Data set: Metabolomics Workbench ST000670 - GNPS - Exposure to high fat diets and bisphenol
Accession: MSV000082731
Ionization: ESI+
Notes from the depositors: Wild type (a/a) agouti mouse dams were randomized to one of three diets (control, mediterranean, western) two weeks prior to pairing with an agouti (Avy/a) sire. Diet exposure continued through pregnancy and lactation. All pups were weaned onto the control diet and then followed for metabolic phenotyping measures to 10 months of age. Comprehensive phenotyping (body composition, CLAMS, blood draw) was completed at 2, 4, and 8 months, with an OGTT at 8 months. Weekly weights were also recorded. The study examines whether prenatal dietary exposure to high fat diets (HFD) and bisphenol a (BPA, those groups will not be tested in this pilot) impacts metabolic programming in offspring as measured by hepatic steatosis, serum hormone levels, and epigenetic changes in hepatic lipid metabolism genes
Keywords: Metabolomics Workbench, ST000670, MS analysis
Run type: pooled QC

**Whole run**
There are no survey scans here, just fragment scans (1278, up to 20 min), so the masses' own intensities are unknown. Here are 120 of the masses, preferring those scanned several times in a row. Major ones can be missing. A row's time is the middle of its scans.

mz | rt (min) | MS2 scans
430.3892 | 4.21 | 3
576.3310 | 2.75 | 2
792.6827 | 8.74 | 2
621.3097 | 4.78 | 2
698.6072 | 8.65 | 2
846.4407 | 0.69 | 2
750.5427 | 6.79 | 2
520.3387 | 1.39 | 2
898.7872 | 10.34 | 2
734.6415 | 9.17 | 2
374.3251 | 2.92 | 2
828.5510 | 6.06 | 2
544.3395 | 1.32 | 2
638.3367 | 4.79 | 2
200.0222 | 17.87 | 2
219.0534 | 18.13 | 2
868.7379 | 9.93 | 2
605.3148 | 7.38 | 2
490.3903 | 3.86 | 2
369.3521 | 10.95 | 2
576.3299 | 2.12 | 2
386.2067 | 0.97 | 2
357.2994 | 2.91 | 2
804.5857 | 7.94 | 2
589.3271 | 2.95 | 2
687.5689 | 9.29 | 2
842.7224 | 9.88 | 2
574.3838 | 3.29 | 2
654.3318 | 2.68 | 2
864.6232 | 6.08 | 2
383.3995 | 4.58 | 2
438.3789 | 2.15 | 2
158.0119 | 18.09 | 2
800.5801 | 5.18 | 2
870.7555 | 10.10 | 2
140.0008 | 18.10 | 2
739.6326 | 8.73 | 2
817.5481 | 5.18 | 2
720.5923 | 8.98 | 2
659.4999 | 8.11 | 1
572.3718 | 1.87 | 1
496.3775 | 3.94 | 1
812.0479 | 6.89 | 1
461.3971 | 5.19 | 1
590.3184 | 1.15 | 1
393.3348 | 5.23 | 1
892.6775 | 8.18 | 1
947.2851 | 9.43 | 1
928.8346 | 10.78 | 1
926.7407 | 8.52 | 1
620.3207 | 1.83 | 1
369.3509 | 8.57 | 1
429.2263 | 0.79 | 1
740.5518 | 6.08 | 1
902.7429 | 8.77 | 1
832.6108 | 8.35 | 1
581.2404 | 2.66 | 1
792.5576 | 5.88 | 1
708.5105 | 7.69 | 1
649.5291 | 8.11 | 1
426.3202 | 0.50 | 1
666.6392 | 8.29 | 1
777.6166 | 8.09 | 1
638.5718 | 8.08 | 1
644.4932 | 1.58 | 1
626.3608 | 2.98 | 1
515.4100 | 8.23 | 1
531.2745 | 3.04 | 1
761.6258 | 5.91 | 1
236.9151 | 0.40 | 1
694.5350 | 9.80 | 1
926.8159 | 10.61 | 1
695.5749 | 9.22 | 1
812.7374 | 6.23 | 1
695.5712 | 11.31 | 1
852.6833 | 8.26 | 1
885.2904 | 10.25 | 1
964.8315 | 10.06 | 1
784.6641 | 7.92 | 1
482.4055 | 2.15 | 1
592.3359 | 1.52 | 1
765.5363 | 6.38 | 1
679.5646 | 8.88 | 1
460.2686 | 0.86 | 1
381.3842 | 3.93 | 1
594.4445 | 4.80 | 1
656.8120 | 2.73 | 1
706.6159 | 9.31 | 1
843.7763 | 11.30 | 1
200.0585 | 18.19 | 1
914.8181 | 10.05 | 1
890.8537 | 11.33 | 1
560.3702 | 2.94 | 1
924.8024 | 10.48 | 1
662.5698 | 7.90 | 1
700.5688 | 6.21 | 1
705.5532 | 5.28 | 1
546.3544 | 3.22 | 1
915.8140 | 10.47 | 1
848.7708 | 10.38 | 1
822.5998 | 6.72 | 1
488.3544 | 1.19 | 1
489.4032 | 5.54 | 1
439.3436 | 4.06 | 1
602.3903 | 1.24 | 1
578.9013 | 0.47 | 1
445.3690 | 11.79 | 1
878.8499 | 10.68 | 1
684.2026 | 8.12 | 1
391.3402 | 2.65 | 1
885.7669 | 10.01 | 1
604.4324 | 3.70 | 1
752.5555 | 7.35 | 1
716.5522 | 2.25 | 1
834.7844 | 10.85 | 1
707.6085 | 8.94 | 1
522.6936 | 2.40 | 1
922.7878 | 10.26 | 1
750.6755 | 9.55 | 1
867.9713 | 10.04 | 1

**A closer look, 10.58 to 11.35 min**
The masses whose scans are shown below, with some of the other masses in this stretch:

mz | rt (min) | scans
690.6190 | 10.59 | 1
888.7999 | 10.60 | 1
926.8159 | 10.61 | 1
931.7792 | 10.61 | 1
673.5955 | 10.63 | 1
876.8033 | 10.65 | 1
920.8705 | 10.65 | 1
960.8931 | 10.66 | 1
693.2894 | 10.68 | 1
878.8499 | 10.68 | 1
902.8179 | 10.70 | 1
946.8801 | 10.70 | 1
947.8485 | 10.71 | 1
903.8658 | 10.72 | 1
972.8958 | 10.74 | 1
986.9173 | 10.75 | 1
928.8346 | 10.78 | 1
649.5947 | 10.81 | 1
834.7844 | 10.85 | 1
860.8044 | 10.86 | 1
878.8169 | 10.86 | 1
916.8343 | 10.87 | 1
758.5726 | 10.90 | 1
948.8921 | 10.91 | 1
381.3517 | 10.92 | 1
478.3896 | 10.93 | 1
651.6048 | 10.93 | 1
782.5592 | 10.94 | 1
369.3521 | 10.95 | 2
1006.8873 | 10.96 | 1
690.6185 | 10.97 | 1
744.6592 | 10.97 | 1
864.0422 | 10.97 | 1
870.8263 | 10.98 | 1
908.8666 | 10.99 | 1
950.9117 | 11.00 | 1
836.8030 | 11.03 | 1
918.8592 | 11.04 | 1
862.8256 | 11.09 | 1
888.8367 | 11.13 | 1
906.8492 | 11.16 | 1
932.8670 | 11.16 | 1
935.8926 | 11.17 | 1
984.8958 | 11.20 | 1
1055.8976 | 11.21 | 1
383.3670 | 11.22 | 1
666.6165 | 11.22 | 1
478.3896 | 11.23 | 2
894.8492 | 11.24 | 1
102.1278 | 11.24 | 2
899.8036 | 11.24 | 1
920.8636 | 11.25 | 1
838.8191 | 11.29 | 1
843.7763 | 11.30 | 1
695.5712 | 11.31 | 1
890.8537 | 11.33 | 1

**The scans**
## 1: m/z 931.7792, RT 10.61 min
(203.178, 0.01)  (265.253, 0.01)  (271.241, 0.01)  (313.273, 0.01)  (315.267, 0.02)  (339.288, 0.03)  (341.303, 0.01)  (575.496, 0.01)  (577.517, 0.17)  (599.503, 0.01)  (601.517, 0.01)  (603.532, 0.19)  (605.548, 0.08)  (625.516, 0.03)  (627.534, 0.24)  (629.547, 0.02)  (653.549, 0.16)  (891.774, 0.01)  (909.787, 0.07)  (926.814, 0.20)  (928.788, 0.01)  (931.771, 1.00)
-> Best ion formula, uncertain: C59H104NaO6+. Likely class: Glycerolipids.
Annotated peaks:
265.253: C18H33O+
575.496: C35H68NaO4+
931.771: C59H104NaO6+ precursor

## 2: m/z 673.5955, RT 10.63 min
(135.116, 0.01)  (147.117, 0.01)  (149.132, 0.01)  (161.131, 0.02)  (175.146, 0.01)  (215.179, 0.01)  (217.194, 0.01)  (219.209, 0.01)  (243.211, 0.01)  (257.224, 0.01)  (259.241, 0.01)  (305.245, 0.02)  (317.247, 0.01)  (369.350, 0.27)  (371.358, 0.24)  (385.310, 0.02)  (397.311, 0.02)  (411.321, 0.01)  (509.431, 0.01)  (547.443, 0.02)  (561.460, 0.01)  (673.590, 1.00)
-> Likely the lipid CE 20:4 (C47H76O2, [M+H]+).
Annotated peaks:
161.131: C12H17+
257.224: C19H29+
305.245: C20H33O2+
317.247: C21H33O2+
369.350: C27H45+
385.310: C26H41O2+
397.311: C27H41O2+
673.590: C47H77O2+ precursor

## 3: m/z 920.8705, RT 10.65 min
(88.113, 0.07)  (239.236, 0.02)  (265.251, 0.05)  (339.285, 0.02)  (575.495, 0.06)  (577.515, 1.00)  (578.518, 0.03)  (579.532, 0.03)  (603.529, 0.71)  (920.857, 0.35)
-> Ion C58H114NO6+, likely [M+NH4]+ of C58H110O6; structure open. Likely class: Glycerolipids.
Annotated peaks:
265.251: C18H33O+
577.515: C37H69O4+
920.857: C58H114NO6+ precursor

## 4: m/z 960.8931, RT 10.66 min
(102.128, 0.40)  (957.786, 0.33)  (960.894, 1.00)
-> Best ion formula, uncertain: C61H118NO6+.

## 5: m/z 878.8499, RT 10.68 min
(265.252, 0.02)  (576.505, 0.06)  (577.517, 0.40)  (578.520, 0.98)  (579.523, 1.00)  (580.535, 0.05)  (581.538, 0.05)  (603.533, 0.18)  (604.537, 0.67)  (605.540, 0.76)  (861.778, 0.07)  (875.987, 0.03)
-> Best ion formula, uncertain: C56H112NO5+. Some main peaks are unassigned, so the spectrum may be mixed.

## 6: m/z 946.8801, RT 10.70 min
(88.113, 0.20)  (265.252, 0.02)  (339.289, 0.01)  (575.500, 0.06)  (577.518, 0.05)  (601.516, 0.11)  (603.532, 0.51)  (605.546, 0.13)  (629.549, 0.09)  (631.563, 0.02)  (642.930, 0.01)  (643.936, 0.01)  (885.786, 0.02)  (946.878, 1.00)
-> Best ion formula, uncertain: C60H116NO6+.
Annotated peaks:
575.500: C37H67O4+
577.518: C37H69O4+
603.532: C39H71O4+
605.546: C39H73O4+
946.878: C60H116NO6+ precursor

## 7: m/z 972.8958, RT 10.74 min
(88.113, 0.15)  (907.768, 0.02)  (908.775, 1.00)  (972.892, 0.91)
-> Best ion formula, uncertain: C62H118NO6+.

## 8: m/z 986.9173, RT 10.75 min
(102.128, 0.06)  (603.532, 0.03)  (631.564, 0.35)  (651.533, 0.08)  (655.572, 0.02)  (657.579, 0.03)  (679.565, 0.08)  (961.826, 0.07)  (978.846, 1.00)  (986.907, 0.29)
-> The ion is C63H120NO6+. This scan alone may not settle the call. Some main peaks are unassigned, so the spectrum may be mixed.

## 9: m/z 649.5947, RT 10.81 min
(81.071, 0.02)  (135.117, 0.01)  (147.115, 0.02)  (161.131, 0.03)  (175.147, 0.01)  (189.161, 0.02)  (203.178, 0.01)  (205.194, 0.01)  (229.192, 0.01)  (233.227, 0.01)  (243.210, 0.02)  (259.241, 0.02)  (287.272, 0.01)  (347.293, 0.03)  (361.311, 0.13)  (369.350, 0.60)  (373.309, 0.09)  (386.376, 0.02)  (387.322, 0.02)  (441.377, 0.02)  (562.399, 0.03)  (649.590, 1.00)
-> A weak lead: CE 18:2, C45H76O2, [M+H]+.
Annotated peaks:
161.131: C12H17+
243.210: C18H27+
347.293: C23H39O2+
361.311: C24H41O2+
369.350: C27H45+
373.309: C25H41O2+
649.590: C45H77O2+ precursor

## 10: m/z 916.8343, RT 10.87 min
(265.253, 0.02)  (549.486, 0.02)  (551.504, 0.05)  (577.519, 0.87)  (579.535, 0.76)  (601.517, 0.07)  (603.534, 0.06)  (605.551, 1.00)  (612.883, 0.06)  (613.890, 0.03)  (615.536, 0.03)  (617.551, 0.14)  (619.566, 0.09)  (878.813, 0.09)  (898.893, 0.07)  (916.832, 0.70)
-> Ion C58H110NO6+, likely [M+NH4]+ of C58H106O6; structure open. Likely class: Glycerolipids.
Annotated peaks:
551.504: C35H67O4+
577.519: C37H69O4+
579.535: C37H71O4+
601.517: C39H69O4+
603.534: C39H71O4+
605.551: C39H73O4+
617.551: C40H73O4+
619.566: C40H75O4+
878.813: C55H108NO6+
916.832: C58H110NO6+ precursor

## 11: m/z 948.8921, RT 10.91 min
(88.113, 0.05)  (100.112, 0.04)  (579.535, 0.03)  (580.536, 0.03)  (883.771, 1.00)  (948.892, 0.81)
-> The ion is C60H118NO6+. This scan alone may not settle the call.

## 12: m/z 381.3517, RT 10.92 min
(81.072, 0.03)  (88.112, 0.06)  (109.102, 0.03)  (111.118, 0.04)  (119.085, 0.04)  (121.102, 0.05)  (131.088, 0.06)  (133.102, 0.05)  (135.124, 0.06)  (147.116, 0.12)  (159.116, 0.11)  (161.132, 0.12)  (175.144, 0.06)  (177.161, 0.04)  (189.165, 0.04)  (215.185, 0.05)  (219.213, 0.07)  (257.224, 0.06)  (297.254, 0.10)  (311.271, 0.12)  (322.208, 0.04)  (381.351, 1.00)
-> Best ion formula, uncertain: C28H45+.
Annotated peaks:
109.102: C8H13+
111.118: C8H15+
119.085: C9H11+
121.102: C9H13+
133.102: C10H13+
147.116: C11H15+
159.116: C12H15+
161.132: C12H17+
189.165: C14H21+
257.224: C19H29+
311.271: C23H35+
381.351: C28H45+ precursor

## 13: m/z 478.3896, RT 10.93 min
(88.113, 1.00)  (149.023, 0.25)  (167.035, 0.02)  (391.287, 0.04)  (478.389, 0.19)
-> Best ion formula, uncertain: C29H52NO4+.
Annotated peaks:
88.113: C5H14N+
149.023: C8H5O3+
391.287: C24H39O4+
478.389: C29H52NO4+ precursor

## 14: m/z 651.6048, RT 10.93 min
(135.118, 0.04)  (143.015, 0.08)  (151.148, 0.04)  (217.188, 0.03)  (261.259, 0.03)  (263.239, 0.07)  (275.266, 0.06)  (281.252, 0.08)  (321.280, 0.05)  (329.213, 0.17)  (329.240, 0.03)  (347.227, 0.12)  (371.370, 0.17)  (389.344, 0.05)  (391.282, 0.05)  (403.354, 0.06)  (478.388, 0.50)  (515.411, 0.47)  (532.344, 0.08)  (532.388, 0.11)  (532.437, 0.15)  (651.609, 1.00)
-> The ion is C45H79O2+. This scan alone may not settle the call. Some main peaks are unassigned, so the spectrum may be mixed.

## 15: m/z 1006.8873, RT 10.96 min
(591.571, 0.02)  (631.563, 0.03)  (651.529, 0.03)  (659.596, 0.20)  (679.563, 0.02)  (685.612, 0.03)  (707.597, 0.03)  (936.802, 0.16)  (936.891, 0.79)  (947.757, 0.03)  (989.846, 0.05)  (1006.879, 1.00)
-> Best ion formula, uncertain: C65H116NO6+.
Annotated peaks:
651.529: C43H71O4+
659.596: C43H79O4+
936.802: C60H106NO6+
989.846: C65H113O6+
1006.879: C65H116NO6+ precursor

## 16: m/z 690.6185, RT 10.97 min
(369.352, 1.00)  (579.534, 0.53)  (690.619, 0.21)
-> The ion is C47H80NO2+. Likely class: Steroids and steroid derivatives.
Annotated peaks:
369.352: C27H45+
690.619: C47H80NO2+ precursor

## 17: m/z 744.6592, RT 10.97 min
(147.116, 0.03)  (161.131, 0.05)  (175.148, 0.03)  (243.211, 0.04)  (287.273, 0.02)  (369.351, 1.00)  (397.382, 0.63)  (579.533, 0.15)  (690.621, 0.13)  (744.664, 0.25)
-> A weak lead: CE 24:5, C51H82O2, [M+NH4]+.
Annotated peaks:
161.131: C12H17+
369.351: C27H45+
397.382: C29H49+
690.621: C47H80NO2+
744.664: C51H86NO2+ precursor

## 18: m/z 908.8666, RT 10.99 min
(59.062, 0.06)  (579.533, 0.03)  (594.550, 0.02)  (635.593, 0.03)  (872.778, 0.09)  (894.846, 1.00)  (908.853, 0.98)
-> The ion is C57H114NO6+. Likely class: Glycerolipids.
Annotated peaks:
894.846: C56H112NO6+
908.853: C57H114NO6+ precursor

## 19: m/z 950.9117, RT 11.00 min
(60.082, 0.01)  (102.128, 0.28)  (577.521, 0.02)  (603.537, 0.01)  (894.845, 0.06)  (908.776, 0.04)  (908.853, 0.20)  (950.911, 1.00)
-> Best ion formula, uncertain: C60H120NO6+.
Annotated peaks:
894.845: C56H112NO6+
950.911: C60H120NO6+ precursor

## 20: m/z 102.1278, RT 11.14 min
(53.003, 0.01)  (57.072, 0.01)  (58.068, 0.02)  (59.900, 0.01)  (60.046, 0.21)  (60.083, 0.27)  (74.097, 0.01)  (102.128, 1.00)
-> Best ion formula, uncertain: C6H16N+. Possibly formed in the source.

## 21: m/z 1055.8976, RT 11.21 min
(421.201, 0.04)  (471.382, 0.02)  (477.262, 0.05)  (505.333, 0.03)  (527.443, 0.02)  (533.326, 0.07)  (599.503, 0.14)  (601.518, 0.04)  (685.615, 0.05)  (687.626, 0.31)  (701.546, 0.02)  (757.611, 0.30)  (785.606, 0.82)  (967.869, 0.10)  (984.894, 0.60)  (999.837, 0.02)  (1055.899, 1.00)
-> Best ion formula, uncertain: C68H120NaO6+.
Annotated peaks:
757.611: C49H82NaO4+
785.606: C50H82NaO5+
1055.899: C68H120NaO6+ precursor

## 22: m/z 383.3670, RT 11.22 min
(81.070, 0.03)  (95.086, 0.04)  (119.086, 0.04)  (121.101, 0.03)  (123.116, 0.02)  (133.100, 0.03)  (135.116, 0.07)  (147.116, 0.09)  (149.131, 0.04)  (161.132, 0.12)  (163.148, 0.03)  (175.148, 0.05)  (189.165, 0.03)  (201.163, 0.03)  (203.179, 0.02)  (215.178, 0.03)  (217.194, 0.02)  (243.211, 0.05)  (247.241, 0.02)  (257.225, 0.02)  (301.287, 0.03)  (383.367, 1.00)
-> The ion is C28H47+. Likely class: Steroids and steroid derivatives.
Annotated peaks:
81.070: C6H9+
95.086: C7H11+
119.086: C9H11+
121.101: C9H13+
123.116: C9H15+
133.100: C10H13+
135.116: C10H15+
147.116: C11H15+
149.131: C11H17+
161.132: C12H17+
163.148: C12H19+
175.148: C13H19+
189.165: C14H21+
201.163: C15H21+
203.179: C15H23+
215.178: C16H23+
217.194: C16H25+
243.211: C18H27+
247.241: C18H31+
257.225: C19H29+
301.287: C22H37+
383.367: C28H47+ precursor

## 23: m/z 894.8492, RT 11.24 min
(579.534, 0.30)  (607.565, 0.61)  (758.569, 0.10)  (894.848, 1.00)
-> [M+NH4]+ of TG 53:0, C56H108O6 (rule-based lipid annotation).
Annotated peaks:
579.534: C37H71O4+
607.565: C39H75O4+
894.848: C56H112NO6+ precursor

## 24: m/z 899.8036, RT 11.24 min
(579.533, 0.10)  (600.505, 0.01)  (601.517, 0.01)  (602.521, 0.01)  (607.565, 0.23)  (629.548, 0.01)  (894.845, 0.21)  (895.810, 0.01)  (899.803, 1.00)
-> Elutes with scan 23, and together they fit one molecule, C56H108O6, as [M+NH4]+ there and [M+Na]+ here. The ion is then C56H108NaO6+.
Annotated peaks:
601.517: C37H70NaO4+
629.548: C39H74NaO4+
899.803: C56H108NaO6+ precursor

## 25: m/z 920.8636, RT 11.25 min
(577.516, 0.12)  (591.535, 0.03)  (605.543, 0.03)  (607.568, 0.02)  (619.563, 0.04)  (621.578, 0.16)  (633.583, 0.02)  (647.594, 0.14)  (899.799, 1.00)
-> Best ion formula, uncertain: C58H114NO6+.

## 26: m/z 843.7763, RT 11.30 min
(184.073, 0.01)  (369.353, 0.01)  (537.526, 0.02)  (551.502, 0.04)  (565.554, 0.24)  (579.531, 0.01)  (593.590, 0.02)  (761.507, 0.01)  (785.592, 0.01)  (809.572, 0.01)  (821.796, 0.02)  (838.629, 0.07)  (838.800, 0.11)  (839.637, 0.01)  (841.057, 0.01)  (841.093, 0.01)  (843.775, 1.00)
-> Best ion formula, uncertain: C53H104NaO5+.
Annotated peaks:
537.526: C35H69O3+
565.554: C37H73O3+
593.590: C39H77O3+
843.775: C53H104NaO5+ precursor

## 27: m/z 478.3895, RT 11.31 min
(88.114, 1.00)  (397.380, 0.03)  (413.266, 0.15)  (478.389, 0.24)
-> Best ion formula, uncertain: C29H52NO4+. This scan alone may not settle the call. Some main peaks are unassigned, so the spectrum may be mixed.

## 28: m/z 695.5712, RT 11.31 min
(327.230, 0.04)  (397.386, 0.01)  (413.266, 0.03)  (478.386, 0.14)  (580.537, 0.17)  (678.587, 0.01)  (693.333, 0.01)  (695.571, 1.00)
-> Best ion formula, uncertain: C47H76NaO2+. This scan alone may not settle the call.

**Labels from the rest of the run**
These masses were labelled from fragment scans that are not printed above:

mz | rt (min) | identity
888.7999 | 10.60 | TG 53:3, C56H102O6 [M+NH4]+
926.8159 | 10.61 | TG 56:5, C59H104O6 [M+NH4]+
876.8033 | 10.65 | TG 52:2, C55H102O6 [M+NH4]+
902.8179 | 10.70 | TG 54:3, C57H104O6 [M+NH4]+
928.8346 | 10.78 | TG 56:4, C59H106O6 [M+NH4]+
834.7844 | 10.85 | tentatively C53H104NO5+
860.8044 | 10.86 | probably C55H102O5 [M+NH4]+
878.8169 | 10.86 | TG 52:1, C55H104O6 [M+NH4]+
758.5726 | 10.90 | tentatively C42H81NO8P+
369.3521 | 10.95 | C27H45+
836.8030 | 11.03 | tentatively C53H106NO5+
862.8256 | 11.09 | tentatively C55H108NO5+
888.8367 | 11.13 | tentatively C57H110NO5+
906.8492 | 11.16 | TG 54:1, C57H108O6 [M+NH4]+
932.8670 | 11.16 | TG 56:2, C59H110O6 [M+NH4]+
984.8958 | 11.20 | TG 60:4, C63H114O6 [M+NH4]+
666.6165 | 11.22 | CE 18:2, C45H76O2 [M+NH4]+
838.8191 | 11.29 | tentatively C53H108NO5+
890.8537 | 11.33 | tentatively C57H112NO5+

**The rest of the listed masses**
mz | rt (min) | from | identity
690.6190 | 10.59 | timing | probably [M+NH4]+ of the molecule that gives 673.5955 (likely CE 20:4)
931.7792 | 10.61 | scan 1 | tentatively C59H104NaO6+
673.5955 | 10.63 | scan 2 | likely CE 20:4, C47H76O2 [M+H]+
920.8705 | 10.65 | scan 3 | probably C58H110O6 [M+NH4]+
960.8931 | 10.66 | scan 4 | tentatively C61H118NO6+
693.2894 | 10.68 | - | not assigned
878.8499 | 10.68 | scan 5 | tentatively C56H112NO5+ (the spectrum may be mixed)
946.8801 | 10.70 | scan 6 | tentatively C60H116NO6+
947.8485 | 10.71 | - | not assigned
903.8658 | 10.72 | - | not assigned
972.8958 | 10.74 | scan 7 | tentatively C62H118NO6+
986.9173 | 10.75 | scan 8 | probably C63H120NO6+ (the spectrum may be mixed)
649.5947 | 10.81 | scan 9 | tentatively CE 18:2, C45H76O2 [M+H]+
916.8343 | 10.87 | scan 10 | probably C58H106O6 [M+NH4]+
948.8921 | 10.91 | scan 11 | probably C60H118NO6+
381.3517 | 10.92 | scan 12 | tentatively C28H45+
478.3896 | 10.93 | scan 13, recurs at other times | tentatively C29H52NO4+ (perhaps background, or a peak's tail)
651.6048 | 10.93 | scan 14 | probably C45H79O2+ (the spectrum may be mixed)
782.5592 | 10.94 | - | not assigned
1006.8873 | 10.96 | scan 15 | tentatively C65H116NO6+
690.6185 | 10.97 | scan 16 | C47H80NO2+
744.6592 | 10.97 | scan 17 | tentatively CE 24:5, C51H82O2 [M+NH4]+
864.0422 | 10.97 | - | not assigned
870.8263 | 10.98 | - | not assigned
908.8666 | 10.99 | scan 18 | C57H114NO6+
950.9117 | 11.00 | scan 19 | tentatively C60H120NO6+
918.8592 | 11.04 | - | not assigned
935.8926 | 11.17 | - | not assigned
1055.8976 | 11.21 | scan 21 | tentatively C68H120NaO6+
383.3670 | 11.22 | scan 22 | C28H47+
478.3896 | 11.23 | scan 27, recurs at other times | tentatively C29H52NO4+ (the spectrum may be mixed) (perhaps background, or a peak's tail)
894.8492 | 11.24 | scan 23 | TG 53:0, C56H108O6 [M+NH4]+
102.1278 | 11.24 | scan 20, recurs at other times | tentatively C6H16N+ (perhaps background, or a peak's tail)
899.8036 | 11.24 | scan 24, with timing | probably [M+Na]+ of the molecule that gives 894.8492 (TG 53:0)
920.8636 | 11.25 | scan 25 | tentatively C58H114NO6+
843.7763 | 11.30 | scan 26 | tentatively C53H104NaO5+
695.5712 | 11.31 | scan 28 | tentatively C47H76NaO2+

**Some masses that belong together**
- At 10.63 min, 2 masses probably come from one molecule, likely CE 20:4 (C47H76O2): 673.5955 [M+H]+ and 690.6190 [M+NH4]+.
- At 11.24 min, 2 masses probably come from one molecule, TG 53:0 (C56H108O6): 894.8492 [M+NH4]+ and 899.8036 [M+Na]+.